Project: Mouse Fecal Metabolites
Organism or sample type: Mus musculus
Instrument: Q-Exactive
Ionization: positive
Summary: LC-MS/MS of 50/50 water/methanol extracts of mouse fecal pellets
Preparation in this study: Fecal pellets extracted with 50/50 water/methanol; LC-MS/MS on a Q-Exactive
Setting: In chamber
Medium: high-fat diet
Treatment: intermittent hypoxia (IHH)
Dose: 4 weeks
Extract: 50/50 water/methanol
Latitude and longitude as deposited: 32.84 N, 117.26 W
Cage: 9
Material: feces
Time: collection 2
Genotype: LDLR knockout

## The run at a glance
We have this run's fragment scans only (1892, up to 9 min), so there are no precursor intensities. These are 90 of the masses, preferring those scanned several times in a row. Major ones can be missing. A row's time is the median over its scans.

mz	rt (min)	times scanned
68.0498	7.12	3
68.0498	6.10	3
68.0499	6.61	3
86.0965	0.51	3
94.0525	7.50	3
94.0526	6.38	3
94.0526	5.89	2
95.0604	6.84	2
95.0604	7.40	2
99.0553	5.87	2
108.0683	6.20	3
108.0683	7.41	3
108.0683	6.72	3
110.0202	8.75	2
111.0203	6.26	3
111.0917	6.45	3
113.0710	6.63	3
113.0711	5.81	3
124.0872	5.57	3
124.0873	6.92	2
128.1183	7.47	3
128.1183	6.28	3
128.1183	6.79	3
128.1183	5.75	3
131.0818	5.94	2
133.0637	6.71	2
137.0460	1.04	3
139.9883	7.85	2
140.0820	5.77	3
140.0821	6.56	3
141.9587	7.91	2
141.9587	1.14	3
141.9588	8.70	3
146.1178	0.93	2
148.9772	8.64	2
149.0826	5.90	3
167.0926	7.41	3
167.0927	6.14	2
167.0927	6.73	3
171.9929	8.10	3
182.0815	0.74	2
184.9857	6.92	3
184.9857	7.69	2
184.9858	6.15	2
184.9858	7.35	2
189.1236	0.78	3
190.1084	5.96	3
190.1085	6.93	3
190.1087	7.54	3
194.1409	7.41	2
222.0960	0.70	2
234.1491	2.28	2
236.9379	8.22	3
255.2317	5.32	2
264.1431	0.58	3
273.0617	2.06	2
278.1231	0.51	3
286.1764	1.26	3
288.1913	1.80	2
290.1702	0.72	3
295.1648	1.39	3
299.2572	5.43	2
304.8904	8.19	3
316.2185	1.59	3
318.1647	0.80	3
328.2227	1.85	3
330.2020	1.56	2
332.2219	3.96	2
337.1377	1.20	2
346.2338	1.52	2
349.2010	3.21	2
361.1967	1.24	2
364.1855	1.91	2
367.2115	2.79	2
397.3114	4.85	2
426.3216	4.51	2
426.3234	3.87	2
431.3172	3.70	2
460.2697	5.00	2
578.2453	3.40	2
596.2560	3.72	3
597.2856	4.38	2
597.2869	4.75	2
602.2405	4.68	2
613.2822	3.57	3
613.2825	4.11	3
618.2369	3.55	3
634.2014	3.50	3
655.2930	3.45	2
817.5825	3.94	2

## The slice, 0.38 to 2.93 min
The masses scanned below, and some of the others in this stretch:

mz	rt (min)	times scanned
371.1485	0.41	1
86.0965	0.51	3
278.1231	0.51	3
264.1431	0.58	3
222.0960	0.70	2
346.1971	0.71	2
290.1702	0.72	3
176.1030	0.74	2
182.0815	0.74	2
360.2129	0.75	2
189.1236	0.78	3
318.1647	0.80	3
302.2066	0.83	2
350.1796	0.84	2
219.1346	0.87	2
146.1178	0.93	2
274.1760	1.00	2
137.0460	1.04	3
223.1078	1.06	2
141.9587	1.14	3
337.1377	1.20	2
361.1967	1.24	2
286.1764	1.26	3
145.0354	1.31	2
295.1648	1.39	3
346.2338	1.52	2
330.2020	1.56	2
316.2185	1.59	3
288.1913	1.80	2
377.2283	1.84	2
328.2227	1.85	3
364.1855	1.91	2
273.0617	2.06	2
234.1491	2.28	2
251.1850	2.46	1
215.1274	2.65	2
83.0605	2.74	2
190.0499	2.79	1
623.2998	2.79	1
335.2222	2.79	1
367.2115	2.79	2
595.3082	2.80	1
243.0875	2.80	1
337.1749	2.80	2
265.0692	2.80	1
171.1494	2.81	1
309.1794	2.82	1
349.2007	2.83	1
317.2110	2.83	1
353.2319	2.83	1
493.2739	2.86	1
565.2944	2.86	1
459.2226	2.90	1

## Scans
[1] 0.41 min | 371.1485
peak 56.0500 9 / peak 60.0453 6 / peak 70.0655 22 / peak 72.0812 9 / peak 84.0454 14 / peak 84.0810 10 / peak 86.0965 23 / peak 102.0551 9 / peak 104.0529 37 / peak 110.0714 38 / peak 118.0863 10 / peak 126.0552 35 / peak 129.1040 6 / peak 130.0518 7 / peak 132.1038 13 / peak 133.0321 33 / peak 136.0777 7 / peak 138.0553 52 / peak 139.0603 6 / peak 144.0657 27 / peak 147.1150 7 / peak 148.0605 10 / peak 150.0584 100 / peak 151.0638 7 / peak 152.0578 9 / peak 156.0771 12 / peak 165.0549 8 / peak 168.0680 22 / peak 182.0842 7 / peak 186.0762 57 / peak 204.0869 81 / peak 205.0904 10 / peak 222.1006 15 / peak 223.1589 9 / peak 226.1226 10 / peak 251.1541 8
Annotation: Possibly a dimer of the ion at 186.0762. Mass differences fit C8H13NO5 to 168.0680. Low-mass fragments fit 144.0657 C6H10NO3+, 138.0553 C7H8NO2+, 118.0863 C5H12NO2+, 102.0551 C4H8NO2+, 86.0965 C5H12N+, 84.0810 C5H10N+, 84.0454 C4H6NO+, 72.0812 C4H10N+, 70.0655 C4H8N+, 60.0453 C2H6NO+, 56.0500 C3H6N+. Possible markers: 86.0965 (leucine or isoleucine immonium), 70.0655 (proline immonium).

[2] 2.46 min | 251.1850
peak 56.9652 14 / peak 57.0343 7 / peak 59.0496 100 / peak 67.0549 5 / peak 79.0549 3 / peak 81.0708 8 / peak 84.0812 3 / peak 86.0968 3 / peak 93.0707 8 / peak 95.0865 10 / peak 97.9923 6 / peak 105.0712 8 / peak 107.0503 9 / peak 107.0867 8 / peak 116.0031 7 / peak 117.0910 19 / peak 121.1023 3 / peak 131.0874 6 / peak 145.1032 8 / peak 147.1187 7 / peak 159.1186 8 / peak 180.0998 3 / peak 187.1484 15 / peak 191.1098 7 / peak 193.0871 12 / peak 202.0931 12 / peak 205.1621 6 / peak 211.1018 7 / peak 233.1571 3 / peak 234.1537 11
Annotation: Tentatively Tetrapropylene glycol, CC(O)COC(C)COC(C)COC(C)CO (C12H26O5, [M+H]+). (p = 0.67).
Ranked candidates for C12H26O5 [M+H]+: Tetrapropylene glycol, CC(O)COC(C)COC(C)COC(C)CO (0.67); none of these (0.33)
Assigned peaks: 57.0343 C3H5O+; 59.0496 C3H7O+; 67.0549 C5H7+; 81.0708 C6H9+; 93.0707 C7H9+; 95.0865 C7H11+; 117.0910 C6H13O2+

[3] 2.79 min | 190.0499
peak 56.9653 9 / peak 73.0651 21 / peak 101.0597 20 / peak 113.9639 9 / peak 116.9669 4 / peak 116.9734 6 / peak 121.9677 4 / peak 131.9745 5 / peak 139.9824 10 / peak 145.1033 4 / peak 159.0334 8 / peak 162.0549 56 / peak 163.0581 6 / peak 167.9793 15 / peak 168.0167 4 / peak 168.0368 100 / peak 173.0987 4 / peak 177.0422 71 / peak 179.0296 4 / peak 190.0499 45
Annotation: Ion C10H8NO3+, likely [M+H]+ of C10H7NO3; structure open.

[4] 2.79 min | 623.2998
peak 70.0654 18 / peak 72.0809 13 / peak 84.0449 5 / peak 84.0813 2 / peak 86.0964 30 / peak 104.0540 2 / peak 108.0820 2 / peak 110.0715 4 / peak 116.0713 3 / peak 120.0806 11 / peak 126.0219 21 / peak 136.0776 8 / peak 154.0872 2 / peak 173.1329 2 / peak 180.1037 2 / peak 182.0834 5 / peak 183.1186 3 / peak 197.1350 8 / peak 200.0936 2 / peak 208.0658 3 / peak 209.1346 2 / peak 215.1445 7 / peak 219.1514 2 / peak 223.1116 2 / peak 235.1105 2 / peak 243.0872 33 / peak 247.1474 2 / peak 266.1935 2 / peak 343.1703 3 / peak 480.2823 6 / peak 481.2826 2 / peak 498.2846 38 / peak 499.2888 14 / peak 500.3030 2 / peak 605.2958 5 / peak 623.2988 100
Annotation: Low-mass fragments fit 173.1329 C13H17+, 154.0872 C8H12NO2+, 120.0806 C8H10N+, 116.0713 C5H10NO2+, 86.0964 C5H12N+, 84.0813 C5H10N+, 84.0449 C4H6NO+, 72.0809 C4H10N+, 70.0654 C4H8N+. Possible markers: 120.0806 (phenylalanine immonium), 86.0964 (leucine or isoleucine immonium), 70.0654 (proline immonium).

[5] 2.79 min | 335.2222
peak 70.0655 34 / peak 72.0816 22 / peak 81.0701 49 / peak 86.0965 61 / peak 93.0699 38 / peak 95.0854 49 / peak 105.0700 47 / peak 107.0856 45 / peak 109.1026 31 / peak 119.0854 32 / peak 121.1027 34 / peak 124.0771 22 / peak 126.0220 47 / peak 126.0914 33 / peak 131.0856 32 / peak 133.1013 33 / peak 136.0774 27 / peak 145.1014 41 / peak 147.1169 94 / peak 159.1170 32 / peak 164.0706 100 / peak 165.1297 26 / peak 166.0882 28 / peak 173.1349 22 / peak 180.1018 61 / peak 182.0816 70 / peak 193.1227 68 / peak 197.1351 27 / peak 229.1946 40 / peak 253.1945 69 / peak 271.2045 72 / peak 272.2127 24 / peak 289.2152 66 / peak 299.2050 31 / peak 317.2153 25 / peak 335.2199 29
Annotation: Low-mass fragments fit 159.1170 C12H15+, 147.1169 C11H15+, 145.1014 C11H13+, 133.1013 C10H13+, 131.0856 C10H11+, 119.0854 C9H11+, 107.0856 C8H11+, 105.0700 C8H9+, 95.0854 C7H11+, 93.0699 C7H9+, 86.0965 C5H12N+, 81.0701 C6H9+, 72.0816 C4H10N+, 70.0655 C4H8N+. Possible markers: 86.0965 (leucine or isoleucine immonium), 70.0655 (proline immonium).

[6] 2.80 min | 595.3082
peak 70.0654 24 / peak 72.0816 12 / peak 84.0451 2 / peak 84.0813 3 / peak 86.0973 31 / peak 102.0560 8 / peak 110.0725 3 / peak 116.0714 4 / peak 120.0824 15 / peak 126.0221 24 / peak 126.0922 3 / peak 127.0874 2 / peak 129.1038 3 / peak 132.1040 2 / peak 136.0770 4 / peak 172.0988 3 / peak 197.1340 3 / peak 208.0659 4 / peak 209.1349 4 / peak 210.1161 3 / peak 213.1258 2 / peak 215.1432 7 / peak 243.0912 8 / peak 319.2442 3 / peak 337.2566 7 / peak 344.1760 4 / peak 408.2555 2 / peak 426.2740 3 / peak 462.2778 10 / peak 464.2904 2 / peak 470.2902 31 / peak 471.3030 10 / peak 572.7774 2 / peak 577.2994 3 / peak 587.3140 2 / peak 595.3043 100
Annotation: Low-mass fragments fit 127.0874 C6H11N2O+, 126.0922 C7H12NO+, 116.0714 C5H10NO2+, 102.0560 C4H8NO2+, 86.0973 C5H12N+, 84.0813 C5H10N+, 84.0451 C4H6NO+, 72.0816 C4H10N+, 70.0654 C4H8N+. Possible markers: 86.0973 (leucine or isoleucine immonium), 70.0654 (proline immonium).

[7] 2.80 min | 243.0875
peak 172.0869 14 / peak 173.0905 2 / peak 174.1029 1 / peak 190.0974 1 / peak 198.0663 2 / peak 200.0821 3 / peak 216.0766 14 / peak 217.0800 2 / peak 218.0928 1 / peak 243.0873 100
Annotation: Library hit: lumichrome; C12H10N4O2; [M+H]+; Cc1cc2nc3nc(O)nc(O)c3nc2cc1C.
Assigned peaks: 172.0869 C10H10N3+; 198.0663 C11H8N3O+; 200.0821 C11H10N3O+; 216.0766 C11H10N3O2+; 243.0873 precursor

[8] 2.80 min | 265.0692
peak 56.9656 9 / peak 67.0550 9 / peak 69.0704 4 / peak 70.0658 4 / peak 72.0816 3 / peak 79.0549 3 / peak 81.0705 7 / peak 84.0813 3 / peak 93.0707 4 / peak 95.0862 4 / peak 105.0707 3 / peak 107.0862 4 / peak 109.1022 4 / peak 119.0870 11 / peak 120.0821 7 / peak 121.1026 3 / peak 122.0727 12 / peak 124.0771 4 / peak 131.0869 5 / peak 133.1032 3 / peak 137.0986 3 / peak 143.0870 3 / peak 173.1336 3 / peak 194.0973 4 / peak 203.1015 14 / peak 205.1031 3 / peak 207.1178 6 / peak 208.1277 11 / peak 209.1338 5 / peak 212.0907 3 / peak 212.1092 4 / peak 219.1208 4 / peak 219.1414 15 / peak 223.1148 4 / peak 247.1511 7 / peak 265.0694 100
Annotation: Elutes with scan 7, and the two masses fit one molecule, C12H10N4O2, as [M+H]+ there and [M+Na]+ here. So this ion is probably C12H10N4NaO2+.

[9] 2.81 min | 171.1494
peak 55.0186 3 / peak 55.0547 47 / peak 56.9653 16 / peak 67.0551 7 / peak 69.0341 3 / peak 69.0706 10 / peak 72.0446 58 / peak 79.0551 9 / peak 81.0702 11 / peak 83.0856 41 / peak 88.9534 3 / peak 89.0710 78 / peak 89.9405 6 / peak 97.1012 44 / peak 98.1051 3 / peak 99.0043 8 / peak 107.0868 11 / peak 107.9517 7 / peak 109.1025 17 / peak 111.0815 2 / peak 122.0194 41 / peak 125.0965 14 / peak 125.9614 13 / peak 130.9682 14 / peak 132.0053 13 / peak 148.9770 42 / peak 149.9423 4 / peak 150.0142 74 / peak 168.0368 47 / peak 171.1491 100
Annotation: Tentatively 3-Cyclohexyl-1,1-dimethylurea, CN(C)C(=O)NC1CCCCC1 (C9H18N2O, [M+H]+). (p = 0.59).
Ranked candidates for C9H18N2O [M+H]+: 3-Cyclohexyl-1,1-dimethylurea, CN(C)C(=O)NC1CCCCC1 (0.59); none of these (0.41)
Assigned peaks: 55.0547 C4H7+; 67.0551 C5H7+; 69.0706 C5H9+; 72.0446 C3H6NO+; 79.0551 C6H7+; 81.0702 C6H9+; 83.0856 C6H11+; 89.0710 C3H9N2O+; 97.1012 C7H13+; 125.0965 C8H13O+; 171.1491 precursor

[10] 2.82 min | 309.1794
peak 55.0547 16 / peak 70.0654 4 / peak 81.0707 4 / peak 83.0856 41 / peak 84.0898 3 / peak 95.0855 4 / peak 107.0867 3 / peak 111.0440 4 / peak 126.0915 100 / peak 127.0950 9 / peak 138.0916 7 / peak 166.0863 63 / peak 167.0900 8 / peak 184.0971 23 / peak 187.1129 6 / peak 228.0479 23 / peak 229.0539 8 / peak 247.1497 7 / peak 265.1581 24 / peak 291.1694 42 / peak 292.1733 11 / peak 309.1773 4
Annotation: Mass differences fit H2O to 291.1694. Formula candidates: C16H25N2O4+, score 0.66. If right, neutral C16H24N2O4, [M+H]+. Assuming C16H25N2O4+: assigned ions: 291.1694 C16H23N2O3+, 187.1129 C13H15O+, 184.0971 C9H14NO3+, 166.0863 C9H12NO2+, 138.0916 C8H12NO+, 126.0915 C7H12NO+, 111.0440 C6H7O2+, 95.0855 C7H11+, 83.0856 C6H11+, 70.0654 C4H8N+, 55.0547 C4H7+.

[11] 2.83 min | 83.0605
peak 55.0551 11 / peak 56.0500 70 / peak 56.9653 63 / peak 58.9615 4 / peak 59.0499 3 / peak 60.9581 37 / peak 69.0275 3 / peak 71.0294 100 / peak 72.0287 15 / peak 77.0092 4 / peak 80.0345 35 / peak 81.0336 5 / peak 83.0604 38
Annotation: Ion formula C4H7N2+; adduct and structure open. A better scan would help confirm this. Some main peaks are unassigned, so the spectrum may be mixed.

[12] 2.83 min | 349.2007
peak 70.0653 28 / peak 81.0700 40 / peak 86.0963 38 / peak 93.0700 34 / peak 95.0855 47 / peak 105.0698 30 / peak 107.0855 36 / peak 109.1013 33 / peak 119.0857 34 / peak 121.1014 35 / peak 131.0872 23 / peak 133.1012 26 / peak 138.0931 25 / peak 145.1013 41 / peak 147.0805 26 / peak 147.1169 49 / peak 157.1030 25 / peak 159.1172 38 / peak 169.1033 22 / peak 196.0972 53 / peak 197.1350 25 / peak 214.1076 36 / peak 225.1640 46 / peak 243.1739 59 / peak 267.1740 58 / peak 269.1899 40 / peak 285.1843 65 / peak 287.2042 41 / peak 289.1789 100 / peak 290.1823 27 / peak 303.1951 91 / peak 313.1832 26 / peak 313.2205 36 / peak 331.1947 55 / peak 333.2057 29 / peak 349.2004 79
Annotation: Mass differences fit CH2O2 to 303.1951, C2H4O2 to 289.1789, CH2O2 + H2O to 285.1843. Low-mass fragments fit 159.1172 C12H15+, 147.1169 C11H15+, 145.1013 C11H13+, 133.1012 C10H13+, 121.1014 C9H13+, 119.0857 C9H11+, 109.1013 C8H13+, 107.0855 C8H11+, 105.0698 C8H9+, 95.0855 C7H11+, 93.0700 C7H9+, 86.0963 C5H12N+, 81.0700 C6H9+, 70.0653 C4H8N+. Possible markers: 86.0963 (leucine or isoleucine immonium), 70.0653 (proline immonium).

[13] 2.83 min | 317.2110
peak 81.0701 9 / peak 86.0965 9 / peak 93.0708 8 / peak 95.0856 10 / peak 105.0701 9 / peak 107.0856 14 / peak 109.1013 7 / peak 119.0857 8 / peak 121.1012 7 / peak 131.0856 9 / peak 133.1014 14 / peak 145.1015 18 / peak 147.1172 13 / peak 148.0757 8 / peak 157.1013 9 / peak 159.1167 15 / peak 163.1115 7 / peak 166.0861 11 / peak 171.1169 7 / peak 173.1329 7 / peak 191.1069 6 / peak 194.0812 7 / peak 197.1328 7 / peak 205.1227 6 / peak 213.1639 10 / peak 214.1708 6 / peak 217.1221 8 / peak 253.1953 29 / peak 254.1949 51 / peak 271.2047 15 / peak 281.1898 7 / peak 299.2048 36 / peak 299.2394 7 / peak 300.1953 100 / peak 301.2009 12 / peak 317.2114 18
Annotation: Ion formula C20H29O3+; adduct and structure open. Some main peaks are unassigned, so the spectrum may be mixed.

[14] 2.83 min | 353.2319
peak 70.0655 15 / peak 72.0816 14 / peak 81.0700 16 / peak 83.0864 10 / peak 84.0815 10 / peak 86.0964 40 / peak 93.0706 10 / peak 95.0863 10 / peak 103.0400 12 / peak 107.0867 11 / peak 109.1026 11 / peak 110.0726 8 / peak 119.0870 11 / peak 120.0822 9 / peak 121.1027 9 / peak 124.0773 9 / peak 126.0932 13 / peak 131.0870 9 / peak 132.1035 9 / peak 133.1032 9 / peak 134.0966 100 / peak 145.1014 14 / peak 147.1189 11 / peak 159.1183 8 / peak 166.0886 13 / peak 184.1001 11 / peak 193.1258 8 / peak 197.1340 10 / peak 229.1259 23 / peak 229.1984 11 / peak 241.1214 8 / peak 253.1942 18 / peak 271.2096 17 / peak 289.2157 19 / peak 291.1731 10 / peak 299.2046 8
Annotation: Mass differences fit CH2O2 + H2O to 289.2157. Low-mass fragments fit 145.1014 C11H13+, 134.0966 C9H12N+, 103.0400 C4H7O3+, 95.0863 C7H11+, 93.0706 C7H9+, 86.0964 C5H12N+, 84.0815 C5H10N+, 83.0864 C6H11+, 81.0700 C6H9+, 72.0816 C4H10N+, 70.0655 C4H8N+. Possible markers: 86.0964 (leucine or isoleucine immonium), 70.0655 (proline immonium).

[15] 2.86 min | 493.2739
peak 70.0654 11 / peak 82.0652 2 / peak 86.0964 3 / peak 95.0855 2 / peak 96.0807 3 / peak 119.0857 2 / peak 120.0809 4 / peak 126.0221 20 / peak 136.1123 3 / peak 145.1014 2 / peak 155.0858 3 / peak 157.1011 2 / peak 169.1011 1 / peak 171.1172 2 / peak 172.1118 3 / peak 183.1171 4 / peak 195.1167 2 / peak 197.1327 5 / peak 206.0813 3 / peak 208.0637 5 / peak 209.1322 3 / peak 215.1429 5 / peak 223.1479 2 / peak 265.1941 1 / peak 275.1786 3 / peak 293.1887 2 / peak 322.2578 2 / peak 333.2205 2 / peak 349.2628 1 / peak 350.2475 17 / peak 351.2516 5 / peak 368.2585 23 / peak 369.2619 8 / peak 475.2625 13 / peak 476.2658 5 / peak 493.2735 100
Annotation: Mass differences fit H2O to 475.2625. Formula candidates: C26H41N2O5S+, score 0.74. If right, neutral C26H40N2O5S, [M+H]+. Assuming C26H41N2O5S+: fragment formulas: 475.2625 C26H39N2O4S+, 368.2585 C24H34NO2+, 350.2475 C24H32NO+, 349.2628 C24H33N2+, 275.1786 C13H27N2O2S+, 215.1429 C15H19O+, 208.0637 C7H14NO4S+, 206.0813 C11H12NO3+, 197.1327 C15H17+, 183.1171 C14H15+, 172.1118 C12H14N+, 171.1172 C13H15+, 169.1011 C13H13+, 157.1011 C12H13+, 155.0858 C12H11+, 145.1014 C11H13+, 136.1123 C9H14N+, 126.0221 C2H8NO3S+, 120.0809 C8H10N+, 119.0857 C9H11+, 96.0807 C6H10N+, 95.0855 C7H11+, 86.0964 C5H12N+, 82.0652 C5H8N+, 70.0654 C4H8N+.

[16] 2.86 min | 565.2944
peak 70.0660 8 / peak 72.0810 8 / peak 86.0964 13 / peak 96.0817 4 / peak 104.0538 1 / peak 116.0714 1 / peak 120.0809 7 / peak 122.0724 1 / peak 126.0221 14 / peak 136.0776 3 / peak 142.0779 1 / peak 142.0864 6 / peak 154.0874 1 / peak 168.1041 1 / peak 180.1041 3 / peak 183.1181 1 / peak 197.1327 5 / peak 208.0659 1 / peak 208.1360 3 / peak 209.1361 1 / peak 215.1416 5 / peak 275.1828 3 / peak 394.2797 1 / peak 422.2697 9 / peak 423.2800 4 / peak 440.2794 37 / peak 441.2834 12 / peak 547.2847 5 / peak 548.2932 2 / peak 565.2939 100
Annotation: Mass differences fit H2O to 547.2847. Low-mass fragments fit 120.0809 C8H10N+, 96.0817 C6H10N+, 86.0964 C5H12N+, 72.0810 C4H10N+, 70.0660 C4H8N+. Possible markers: 120.0809 (phenylalanine immonium), 86.0964 (leucine or isoleucine immonium), 70.0660 (proline immonium).

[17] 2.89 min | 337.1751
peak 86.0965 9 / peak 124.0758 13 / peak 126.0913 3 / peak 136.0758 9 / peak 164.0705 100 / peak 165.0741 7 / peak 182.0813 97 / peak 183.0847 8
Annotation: Ion C17H25N2O5+, likely [M+H]+ of C17H24N2O5; structure open. A better scan would help confirm this. (p = 0.80).
Assigned peaks: 86.0965 C5H12N+; 124.0758 C7H10NO+; 136.0758 C8H10NO+; 164.0705 C9H10NO2+; 182.0813 C9H12NO3+

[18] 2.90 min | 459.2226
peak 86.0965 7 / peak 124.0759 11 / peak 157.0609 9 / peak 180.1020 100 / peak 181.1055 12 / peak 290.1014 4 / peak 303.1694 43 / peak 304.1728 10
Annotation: Low-mass fragments fit 157.0609 C6H9N2O3+, 86.0965 C5H12N+.

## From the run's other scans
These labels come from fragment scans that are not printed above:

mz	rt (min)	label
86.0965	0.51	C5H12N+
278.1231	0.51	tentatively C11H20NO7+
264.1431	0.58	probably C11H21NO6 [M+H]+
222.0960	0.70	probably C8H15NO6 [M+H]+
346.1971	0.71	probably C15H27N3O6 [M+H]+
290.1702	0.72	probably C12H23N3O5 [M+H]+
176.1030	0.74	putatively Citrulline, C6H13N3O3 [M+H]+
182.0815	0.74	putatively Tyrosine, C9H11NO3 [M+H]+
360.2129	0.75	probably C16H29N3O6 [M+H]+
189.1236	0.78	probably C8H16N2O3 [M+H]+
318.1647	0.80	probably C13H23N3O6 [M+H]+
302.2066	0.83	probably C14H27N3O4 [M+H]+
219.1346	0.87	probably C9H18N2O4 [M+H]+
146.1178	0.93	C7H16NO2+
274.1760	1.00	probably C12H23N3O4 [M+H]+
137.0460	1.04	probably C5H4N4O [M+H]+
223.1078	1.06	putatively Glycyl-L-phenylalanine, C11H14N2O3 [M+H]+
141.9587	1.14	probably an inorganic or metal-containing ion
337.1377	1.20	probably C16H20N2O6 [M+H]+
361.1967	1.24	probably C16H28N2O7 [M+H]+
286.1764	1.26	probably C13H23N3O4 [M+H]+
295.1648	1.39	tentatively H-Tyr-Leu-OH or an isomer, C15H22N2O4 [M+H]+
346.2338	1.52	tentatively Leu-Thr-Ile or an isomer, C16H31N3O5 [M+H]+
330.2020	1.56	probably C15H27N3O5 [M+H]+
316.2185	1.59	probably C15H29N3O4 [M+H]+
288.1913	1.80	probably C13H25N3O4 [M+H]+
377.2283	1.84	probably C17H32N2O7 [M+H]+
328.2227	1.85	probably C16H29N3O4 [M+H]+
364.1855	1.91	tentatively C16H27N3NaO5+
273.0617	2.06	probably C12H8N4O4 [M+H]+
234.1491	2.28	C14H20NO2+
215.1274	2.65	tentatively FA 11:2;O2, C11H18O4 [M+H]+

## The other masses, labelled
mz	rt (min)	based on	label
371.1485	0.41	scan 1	no label
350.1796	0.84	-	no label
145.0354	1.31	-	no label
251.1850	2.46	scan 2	tentatively Tetrapropylene glycol, C12H26O5 [M+H]+, usually a lab contaminant
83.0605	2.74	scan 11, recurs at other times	probably C4H7N2+ (the spectrum may be mixed) (perhaps background, or a peak's tail)
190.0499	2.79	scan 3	probably C10H7NO3 [M+H]+
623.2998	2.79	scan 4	no label
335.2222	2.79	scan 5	no label
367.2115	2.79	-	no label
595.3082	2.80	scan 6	no label
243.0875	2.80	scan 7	putatively lumichrome, C12H10N4O2 [M+H]+
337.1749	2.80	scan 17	probably C17H24N2O5 [M+H]+
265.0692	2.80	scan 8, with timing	probably [M+Na]+ of the molecule that gives 243.0875 (putatively lumichrome)
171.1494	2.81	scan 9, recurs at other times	tentatively 3-Cyclohexyl-1,1-dimethylurea, C9H18N2O [M+H]+ (perhaps background, or a peak's tail)
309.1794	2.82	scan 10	no label
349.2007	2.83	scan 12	no label
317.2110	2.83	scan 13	probably C20H29O3+ (the spectrum may be mixed)
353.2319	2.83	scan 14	no label
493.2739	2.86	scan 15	no label
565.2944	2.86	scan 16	no label
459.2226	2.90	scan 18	no label

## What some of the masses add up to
- At 2.80 min, 2 masses probably come from one molecule, putatively lumichrome (C12H10N4O2): 243.0875 [M+H]+ and 265.0692 [M+Na]+.